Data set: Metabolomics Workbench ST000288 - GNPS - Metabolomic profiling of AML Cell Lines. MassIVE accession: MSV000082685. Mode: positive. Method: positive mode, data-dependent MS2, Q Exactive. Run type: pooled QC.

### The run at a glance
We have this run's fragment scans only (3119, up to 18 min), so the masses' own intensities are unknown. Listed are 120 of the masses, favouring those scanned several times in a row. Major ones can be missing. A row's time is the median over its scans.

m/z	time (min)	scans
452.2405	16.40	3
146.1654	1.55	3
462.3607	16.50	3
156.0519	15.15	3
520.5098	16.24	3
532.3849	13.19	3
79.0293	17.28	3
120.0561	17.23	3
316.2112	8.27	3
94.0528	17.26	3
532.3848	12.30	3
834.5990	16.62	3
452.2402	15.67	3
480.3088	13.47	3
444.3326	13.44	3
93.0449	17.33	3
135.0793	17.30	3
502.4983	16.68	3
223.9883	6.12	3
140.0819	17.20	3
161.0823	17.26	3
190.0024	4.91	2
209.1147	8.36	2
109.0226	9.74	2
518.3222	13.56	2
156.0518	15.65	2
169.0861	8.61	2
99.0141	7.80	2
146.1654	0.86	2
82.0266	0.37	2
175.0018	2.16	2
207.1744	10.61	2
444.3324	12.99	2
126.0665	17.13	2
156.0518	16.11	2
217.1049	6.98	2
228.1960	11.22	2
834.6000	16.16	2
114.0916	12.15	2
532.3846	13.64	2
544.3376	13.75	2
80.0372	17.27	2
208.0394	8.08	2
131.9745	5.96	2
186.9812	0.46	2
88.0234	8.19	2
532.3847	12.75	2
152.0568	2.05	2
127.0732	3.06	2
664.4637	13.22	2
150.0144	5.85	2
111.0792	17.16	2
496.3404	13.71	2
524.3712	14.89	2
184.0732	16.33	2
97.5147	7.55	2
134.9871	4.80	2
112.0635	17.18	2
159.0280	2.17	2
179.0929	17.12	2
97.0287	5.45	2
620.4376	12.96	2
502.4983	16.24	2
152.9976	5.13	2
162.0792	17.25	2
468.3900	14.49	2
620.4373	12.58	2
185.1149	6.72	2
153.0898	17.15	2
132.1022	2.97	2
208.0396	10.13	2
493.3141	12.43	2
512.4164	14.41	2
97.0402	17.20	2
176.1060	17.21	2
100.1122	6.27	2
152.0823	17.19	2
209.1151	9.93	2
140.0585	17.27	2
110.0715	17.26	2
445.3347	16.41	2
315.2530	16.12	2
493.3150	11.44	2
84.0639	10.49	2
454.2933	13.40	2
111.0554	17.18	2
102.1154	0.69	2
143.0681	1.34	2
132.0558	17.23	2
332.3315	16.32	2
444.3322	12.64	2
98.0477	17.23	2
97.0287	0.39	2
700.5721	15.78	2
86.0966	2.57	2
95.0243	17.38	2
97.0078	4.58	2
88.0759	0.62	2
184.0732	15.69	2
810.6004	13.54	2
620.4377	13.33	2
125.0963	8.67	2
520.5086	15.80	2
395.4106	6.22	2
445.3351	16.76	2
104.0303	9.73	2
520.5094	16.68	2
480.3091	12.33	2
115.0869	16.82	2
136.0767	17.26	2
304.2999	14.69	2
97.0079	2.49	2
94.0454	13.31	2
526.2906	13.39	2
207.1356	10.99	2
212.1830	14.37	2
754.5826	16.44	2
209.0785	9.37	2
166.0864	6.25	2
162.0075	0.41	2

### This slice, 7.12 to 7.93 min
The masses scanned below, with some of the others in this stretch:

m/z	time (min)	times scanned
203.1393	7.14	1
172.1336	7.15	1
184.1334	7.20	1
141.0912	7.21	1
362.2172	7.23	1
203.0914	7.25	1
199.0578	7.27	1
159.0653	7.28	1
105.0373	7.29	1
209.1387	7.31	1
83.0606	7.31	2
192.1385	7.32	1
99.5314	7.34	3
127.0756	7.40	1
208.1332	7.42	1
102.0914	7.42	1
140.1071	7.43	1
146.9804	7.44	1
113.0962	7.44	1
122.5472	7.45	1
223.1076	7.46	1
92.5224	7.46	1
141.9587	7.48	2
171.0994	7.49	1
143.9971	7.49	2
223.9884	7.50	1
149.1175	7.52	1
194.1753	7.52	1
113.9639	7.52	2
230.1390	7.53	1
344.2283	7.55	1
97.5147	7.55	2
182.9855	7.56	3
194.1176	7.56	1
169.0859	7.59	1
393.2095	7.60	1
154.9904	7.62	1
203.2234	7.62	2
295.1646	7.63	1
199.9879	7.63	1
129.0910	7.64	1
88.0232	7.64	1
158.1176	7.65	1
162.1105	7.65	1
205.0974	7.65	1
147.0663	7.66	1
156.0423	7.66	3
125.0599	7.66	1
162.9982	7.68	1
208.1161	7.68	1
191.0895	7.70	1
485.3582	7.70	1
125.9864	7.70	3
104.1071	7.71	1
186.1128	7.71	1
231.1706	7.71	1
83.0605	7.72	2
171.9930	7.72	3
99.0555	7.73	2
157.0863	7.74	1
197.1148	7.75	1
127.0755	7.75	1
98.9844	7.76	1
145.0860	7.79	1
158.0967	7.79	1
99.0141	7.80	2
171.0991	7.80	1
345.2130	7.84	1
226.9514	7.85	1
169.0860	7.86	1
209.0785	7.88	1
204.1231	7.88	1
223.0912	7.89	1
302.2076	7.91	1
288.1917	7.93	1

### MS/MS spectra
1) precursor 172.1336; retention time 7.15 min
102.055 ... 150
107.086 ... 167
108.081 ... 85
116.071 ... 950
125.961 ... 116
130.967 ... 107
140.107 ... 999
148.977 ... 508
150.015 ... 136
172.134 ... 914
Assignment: Likely formula C9H17NO2 ([M+H]+, ion C9H18NO2+). Estimated probability 0.75.
Peak assignments: 102.055 C4H8NO2+ loss of C5H10; 107.086 C8H11+; 108.081 C7H10N+; 116.071 C5H10NO2+ loss of C4H8; 140.107 C8H14NO+ loss of CH4O; 172.134 precursor

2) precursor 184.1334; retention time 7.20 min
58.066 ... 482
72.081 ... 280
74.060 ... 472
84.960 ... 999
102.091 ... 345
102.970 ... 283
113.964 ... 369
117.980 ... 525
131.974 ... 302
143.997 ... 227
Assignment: Composition C10H18NO2+; not identified further. Some main peaks are unassigned, so the spectrum may be mixed.

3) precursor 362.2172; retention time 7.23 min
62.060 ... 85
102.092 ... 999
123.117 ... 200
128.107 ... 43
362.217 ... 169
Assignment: Ranked ion formulas (unconfirmed): C17H32NO7+, score 0.90. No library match.

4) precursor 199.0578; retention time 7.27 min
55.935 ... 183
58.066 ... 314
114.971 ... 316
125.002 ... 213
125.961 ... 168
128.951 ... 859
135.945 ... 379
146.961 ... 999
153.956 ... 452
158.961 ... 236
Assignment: Formula: undetermined. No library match.

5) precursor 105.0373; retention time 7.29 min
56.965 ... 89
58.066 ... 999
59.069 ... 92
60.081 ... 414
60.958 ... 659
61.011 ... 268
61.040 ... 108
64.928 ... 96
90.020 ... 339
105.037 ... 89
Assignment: Composition C4H9OS+; not identified further. This scan alone may not settle the call.

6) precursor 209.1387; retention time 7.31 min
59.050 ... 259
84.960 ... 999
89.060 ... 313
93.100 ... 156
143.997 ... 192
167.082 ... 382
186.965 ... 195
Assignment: Composition C9H21O5+; not identified further.

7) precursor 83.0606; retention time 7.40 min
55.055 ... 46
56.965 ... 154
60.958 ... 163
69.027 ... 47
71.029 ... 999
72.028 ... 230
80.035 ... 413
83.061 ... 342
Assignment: Tentative composition C4H7N2+. This scan alone may not settle the call. Some main peaks are unassigned, so the spectrum may be mixed.

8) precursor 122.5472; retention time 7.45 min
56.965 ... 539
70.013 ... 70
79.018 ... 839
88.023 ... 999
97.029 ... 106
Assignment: Formula: undetermined. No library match.

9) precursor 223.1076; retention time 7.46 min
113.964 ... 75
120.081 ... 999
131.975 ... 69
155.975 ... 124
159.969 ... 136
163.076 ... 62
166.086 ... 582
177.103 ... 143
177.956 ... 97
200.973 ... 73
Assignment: Likely Glycyl-phenylalanine, NCC(=O)NC(Cc1ccccc1)C(=O)O or a close isomer (C11H14N2O3, [M+H]+). Estimated probability 0.88.
Peak assignments: 120.081 C8H10N+; 163.076 C10H11O2+ loss of CH4N2O; 166.086 C9H12NO2+ loss of C2H3NO; 177.103 C10H13N2O+ loss of CH2O2

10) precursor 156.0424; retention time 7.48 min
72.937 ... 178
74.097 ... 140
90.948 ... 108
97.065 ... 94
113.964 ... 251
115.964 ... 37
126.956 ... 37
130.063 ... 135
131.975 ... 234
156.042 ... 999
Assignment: Formula: undetermined. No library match.

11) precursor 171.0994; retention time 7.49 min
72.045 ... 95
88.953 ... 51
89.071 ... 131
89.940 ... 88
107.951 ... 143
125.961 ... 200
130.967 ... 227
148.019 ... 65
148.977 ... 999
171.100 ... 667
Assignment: Composition C7H16NaO3+; not identified further. This ion alone may not settle the call. Some main peaks are unassigned, so the spectrum may be mixed.

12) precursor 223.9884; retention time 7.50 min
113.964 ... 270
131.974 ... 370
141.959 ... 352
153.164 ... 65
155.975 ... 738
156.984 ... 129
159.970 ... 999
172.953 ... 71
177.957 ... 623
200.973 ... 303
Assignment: Reads as inorganic or metal-containing ion. Estimated probability 0.80.

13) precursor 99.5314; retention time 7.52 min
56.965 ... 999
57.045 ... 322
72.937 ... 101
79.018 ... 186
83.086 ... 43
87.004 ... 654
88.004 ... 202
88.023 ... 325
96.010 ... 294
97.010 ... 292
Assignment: Formula: undetermined. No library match.

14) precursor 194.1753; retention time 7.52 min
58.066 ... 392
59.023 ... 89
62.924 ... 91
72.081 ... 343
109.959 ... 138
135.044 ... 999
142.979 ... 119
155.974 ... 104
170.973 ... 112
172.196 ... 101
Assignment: Formula: undetermined. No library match.

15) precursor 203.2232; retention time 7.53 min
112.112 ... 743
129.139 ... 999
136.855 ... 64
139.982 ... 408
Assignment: Likely formula C10H26N4 ([M+H]+, ion C10H27N4+). Some main peaks are unassigned, so the spectrum may be mixed.

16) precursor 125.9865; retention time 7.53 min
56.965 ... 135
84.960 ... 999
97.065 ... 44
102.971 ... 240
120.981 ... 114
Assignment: Likely calcium adduct ion: CaC3H4NO2+. Estimated probability 0.65.

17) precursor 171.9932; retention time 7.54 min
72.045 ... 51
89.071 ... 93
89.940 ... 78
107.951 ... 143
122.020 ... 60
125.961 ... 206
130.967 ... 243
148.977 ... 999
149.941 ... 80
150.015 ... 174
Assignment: Reads as inorganic or metal-containing ion. Estimated probability 0.80.

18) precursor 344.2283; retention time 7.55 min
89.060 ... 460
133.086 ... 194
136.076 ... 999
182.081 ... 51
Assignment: Tentative composition C14H34NO8+. Estimated probability 0.71.
Peak assignments: 89.060 C4H9O2+; 133.086 C6H13O3+; 182.081 C9H12NO3+

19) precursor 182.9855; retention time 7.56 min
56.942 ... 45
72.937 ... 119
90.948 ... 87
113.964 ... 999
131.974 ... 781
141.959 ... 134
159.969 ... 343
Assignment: Reads as inorganic or metal-containing ion. Estimated probability 0.80.

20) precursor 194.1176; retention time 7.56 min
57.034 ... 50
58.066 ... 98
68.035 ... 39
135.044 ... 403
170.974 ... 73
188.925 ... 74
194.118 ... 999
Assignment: [M]+ of C11H16NO2; best candidate, uncertain: (4-carboxyphenyl)methyl-trimethylazanium, C[N+](C)(C)Cc1ccc(C(=O)O)cc1. Estimated probability 0.54.
Peak assignments: 57.034 C3H5O+; 58.066 C3H8N+; 135.044 C8H7O2+ loss of C3H9N; 194.118 precursor
Chance of each structure for C11H16NO2 [M]+: (4-carboxyphenyl)methyl-trimethylazanium, C[N+](C)(C)Cc1ccc(C(=O)O)cc1 (0.54); (3-carboxyphenyl)methyl-trimethylazanium, C[N+](C)(C)Cc1cccc(C(=O)O)c1 (0.06); none of these (0.40)

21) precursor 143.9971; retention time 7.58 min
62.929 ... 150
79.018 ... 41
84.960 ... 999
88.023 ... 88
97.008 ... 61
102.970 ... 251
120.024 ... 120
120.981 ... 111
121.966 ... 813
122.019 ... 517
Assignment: Reads as inorganic or metal-containing ion. Estimated probability 0.80.

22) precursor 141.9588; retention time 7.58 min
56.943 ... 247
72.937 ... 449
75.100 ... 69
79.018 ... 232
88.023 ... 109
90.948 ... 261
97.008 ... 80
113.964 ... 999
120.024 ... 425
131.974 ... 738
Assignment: Reads as inorganic or metal-containing ion. Estimated probability 0.80.

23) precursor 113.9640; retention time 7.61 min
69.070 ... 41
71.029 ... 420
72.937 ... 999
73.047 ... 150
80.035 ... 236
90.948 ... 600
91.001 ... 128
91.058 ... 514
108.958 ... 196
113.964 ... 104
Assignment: Likely iron adduct ion: FeC2H4NO+. Estimated probability 0.97.

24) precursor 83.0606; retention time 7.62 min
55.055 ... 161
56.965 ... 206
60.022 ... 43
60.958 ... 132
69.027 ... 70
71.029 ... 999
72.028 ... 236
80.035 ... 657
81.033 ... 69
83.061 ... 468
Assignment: Likely formula C4H6N2 ([M+H]+, ion C4H7N2+). Some main peaks are unassigned, so the spectrum may be mixed.

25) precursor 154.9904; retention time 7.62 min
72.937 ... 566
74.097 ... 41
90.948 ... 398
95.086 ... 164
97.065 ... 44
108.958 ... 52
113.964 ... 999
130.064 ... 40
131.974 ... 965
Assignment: Reads as inorganic or metal-containing ion. Estimated probability 0.80.

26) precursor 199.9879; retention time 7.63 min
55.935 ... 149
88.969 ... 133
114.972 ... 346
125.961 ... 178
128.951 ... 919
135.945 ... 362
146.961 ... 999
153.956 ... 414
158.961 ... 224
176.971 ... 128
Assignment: Reads as inorganic or metal-containing ion. Estimated probability 0.80.

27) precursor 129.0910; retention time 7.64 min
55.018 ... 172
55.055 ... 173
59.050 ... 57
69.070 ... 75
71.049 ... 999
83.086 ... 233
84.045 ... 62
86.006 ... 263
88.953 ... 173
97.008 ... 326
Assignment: Likely formula C7H12O2 ([M+H]+, ion C7H13O2+). Estimated probability 0.90.
Peak assignments: 55.018 C3H3O+ loss of C4H10O; 55.055 C4H7+ loss of C3H6O2; 59.050 C3H7O+ loss of C4H6O; 69.070 C5H9+ loss of C2H4O2; 71.049 C4H7O+ loss of C3H6O; 83.086 C6H11+ loss of CH2O2

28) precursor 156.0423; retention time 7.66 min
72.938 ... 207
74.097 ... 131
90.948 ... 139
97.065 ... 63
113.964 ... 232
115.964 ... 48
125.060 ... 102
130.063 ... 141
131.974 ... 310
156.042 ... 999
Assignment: Formula: undetermined. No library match.

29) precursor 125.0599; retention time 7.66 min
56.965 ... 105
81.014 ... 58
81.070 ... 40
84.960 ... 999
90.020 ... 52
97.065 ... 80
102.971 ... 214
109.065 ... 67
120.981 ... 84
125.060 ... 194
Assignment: Tentative composition C7H9O2+. The call may need more than this one scan. Some main peaks are unassigned, so the spectrum may be mixed.

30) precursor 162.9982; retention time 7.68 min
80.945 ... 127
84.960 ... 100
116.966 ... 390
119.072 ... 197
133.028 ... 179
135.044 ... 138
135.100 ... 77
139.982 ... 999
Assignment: Reads as inorganic or metal-containing ion. Estimated probability 0.80.

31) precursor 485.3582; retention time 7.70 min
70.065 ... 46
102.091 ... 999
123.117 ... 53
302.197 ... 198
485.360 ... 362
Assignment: [M+H]+ of C26H48N2O6; best candidate, uncertain: CC1(C)CC(OC(=O)CCC(=O)OC2CC(C)(C)N(CCO)C(C)(C)C2)CC(C)(C)N1CCO. Estimated probability 0.69.
Peak assignments: 70.065 C4H8N+; 102.091 C5H12NO+; 123.117 C9H15+; 302.197 C15H28NO5+; 485.360 precursor
Chance of each structure for C26H48N2O6 [M+H]+: CC1(C)CC(OC(=O)CCC(=O)OC2CC(C)(C)N(CCO)C(C)(C)C2)CC(C)(C)N1CCO (0.69); CCON1C(C)(C)CC(OC(=O)CCC(=O)OC2CC(C)(C)N(OCC)C(C)(C)C2)CC1(C)C (0.04); none of these (0.27)

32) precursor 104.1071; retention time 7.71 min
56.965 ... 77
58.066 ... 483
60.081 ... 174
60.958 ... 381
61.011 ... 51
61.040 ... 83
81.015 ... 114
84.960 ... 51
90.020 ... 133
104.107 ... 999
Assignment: Likely formula C5H14NO ([M]+, ion C5H14NO+).

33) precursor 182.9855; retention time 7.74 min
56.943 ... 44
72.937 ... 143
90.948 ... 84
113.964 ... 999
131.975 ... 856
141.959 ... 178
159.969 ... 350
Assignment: Reads as inorganic or metal-containing ion. Estimated probability 0.80.

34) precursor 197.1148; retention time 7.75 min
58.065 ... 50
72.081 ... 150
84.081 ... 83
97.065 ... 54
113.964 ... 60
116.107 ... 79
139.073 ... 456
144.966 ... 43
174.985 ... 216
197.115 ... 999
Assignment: Formula: undetermined. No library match.

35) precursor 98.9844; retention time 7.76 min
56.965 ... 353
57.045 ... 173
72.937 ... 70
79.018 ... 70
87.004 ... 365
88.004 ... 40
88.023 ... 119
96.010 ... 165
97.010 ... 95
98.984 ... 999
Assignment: Tentative composition C2H4KO2+. The call may need more than this one scan.

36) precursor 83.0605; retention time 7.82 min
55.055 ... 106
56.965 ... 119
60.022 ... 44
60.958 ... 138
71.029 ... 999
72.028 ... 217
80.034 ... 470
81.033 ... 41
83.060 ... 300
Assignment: Likely formula C4H6N2 ([M+H]+, ion C4H7N2+). Some main peaks are unassigned, so the spectrum may be mixed.

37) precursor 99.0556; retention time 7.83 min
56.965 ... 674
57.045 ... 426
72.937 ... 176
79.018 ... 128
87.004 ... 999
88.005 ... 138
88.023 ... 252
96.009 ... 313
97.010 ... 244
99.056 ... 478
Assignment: Precursor loses C2H2O to 57.045. Formula: undetermined. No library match.

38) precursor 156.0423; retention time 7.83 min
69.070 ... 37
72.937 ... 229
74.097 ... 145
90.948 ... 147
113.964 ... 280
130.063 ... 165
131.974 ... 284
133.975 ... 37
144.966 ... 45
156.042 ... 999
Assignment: Formula: undetermined. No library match.

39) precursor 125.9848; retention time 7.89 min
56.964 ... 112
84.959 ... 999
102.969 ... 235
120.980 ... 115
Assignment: Likely calcium adduct ion: CaC3H4NO2+. Estimated probability 0.89.

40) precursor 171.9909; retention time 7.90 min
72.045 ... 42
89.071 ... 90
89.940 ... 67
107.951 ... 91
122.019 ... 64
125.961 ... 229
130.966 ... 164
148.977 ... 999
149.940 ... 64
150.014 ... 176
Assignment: Likely iron adduct ion: FeC2H9N2O2Na+. Estimated probability 0.91.

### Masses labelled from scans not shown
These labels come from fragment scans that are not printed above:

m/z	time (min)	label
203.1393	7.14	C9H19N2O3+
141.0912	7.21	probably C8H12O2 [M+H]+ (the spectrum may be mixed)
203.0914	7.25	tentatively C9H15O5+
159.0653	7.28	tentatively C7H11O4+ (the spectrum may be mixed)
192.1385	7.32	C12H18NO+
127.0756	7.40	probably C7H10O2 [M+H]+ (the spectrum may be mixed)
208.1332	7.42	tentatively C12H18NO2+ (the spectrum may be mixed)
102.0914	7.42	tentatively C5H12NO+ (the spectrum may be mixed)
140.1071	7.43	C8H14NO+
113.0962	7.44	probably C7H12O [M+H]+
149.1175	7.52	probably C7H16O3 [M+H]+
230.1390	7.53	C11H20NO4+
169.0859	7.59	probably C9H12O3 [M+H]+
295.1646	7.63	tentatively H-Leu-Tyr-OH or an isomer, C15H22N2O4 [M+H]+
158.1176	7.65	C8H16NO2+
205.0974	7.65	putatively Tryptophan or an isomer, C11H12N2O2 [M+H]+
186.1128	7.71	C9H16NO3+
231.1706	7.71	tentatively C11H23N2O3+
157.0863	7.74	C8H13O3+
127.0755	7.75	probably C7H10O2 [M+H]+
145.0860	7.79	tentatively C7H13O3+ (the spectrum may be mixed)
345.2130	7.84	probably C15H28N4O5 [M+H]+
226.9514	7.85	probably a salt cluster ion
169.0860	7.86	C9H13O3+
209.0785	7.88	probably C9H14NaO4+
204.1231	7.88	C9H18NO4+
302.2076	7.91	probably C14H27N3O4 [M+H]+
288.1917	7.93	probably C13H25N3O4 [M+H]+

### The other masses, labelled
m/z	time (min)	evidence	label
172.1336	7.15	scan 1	probably C9H17NO2 [M+H]+
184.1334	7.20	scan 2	probably C10H18NO2+ (the spectrum may be mixed)
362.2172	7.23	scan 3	unknown
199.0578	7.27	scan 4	unknown
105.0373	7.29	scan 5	probably C4H9OS+
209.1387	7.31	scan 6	probably C9H21O5+
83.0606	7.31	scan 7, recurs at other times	tentatively C4H7N2+ (the spectrum may be mixed) (perhaps background, or a peak's tail)
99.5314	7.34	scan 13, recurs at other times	unknown (perhaps background, or a peak's tail)
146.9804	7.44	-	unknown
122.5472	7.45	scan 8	unknown
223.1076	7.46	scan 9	likely Glycyl-phenylalanine or an isomer, C11H14N2O3 [M+H]+
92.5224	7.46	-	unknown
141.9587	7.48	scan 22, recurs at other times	probably an inorganic or metal-containing ion (perhaps background, or a peak's tail)
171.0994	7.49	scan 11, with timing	probably [M+Na]+ of the molecule that gives 149.1175 (C7H16O3)
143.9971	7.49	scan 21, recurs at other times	probably an inorganic or metal-containing ion (perhaps background, or a peak's tail)
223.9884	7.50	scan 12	probably an inorganic or metal-containing ion
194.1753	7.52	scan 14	unknown
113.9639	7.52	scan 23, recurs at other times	probably an iron adduct ion (perhaps background, or a peak's tail)
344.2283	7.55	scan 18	tentatively C14H34NO8+
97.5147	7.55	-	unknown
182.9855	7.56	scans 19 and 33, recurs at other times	probably an inorganic or metal-containing ion (perhaps background, or a peak's tail)
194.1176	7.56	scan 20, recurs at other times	tentatively (4-carboxyphenyl)methyl-trimethylazanium, C11H16NO2 [M]+, usually a lab contaminant (perhaps background, or a peak's tail)
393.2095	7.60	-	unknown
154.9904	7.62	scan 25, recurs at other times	probably an inorganic or metal-containing ion (perhaps background, or a peak's tail)
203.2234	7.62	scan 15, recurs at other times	probably C10H26N4 [M+H]+ (the spectrum may be mixed) (perhaps background, or a peak's tail)
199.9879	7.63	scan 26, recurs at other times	probably an inorganic or metal-containing ion (perhaps background, or a peak's tail)
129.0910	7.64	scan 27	probably C7H12O2 [M+H]+
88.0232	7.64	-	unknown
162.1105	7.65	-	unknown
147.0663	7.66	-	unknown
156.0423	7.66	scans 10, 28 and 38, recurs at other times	unknown (perhaps background, or a peak's tail)
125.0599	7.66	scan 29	tentatively C7H9O2+ (the spectrum may be mixed)
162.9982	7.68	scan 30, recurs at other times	probably an inorganic or metal-containing ion (perhaps background, or a peak's tail)
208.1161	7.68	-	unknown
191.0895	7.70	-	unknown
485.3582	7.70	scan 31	tentatively CC1(C)CC(OC(=O)CCC(=O)OC2CC(C)(C)N(CCO)C(C)(C)C2)CC(C)(C)N1CCO, C26H48N2O6 [M+H]+, usually a lab contaminant
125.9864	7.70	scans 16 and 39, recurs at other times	probably a calcium adduct ion (perhaps background, or a peak's tail)
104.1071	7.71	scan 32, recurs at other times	probably C5H14NO [M]+ (perhaps background, or a peak's tail)
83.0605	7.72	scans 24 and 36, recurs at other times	probably C4H6N2 [M+H]+ (the spectrum may be mixed) (perhaps background, or a peak's tail)
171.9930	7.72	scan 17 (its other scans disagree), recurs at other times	probably an inorganic or metal-containing ion (perhaps background, or a peak's tail)
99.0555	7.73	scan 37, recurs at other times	unknown (perhaps background, or a peak's tail)
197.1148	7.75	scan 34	unknown
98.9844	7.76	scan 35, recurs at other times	tentatively C2H4KO2+ (perhaps background, or a peak's tail)
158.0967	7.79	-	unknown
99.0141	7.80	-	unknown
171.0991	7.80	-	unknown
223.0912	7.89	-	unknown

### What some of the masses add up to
- At 7.52 min, 2 masses probably come from one molecule, C7H16O3: 149.1175 [M+H]+ and 171.0994 [M+Na]+.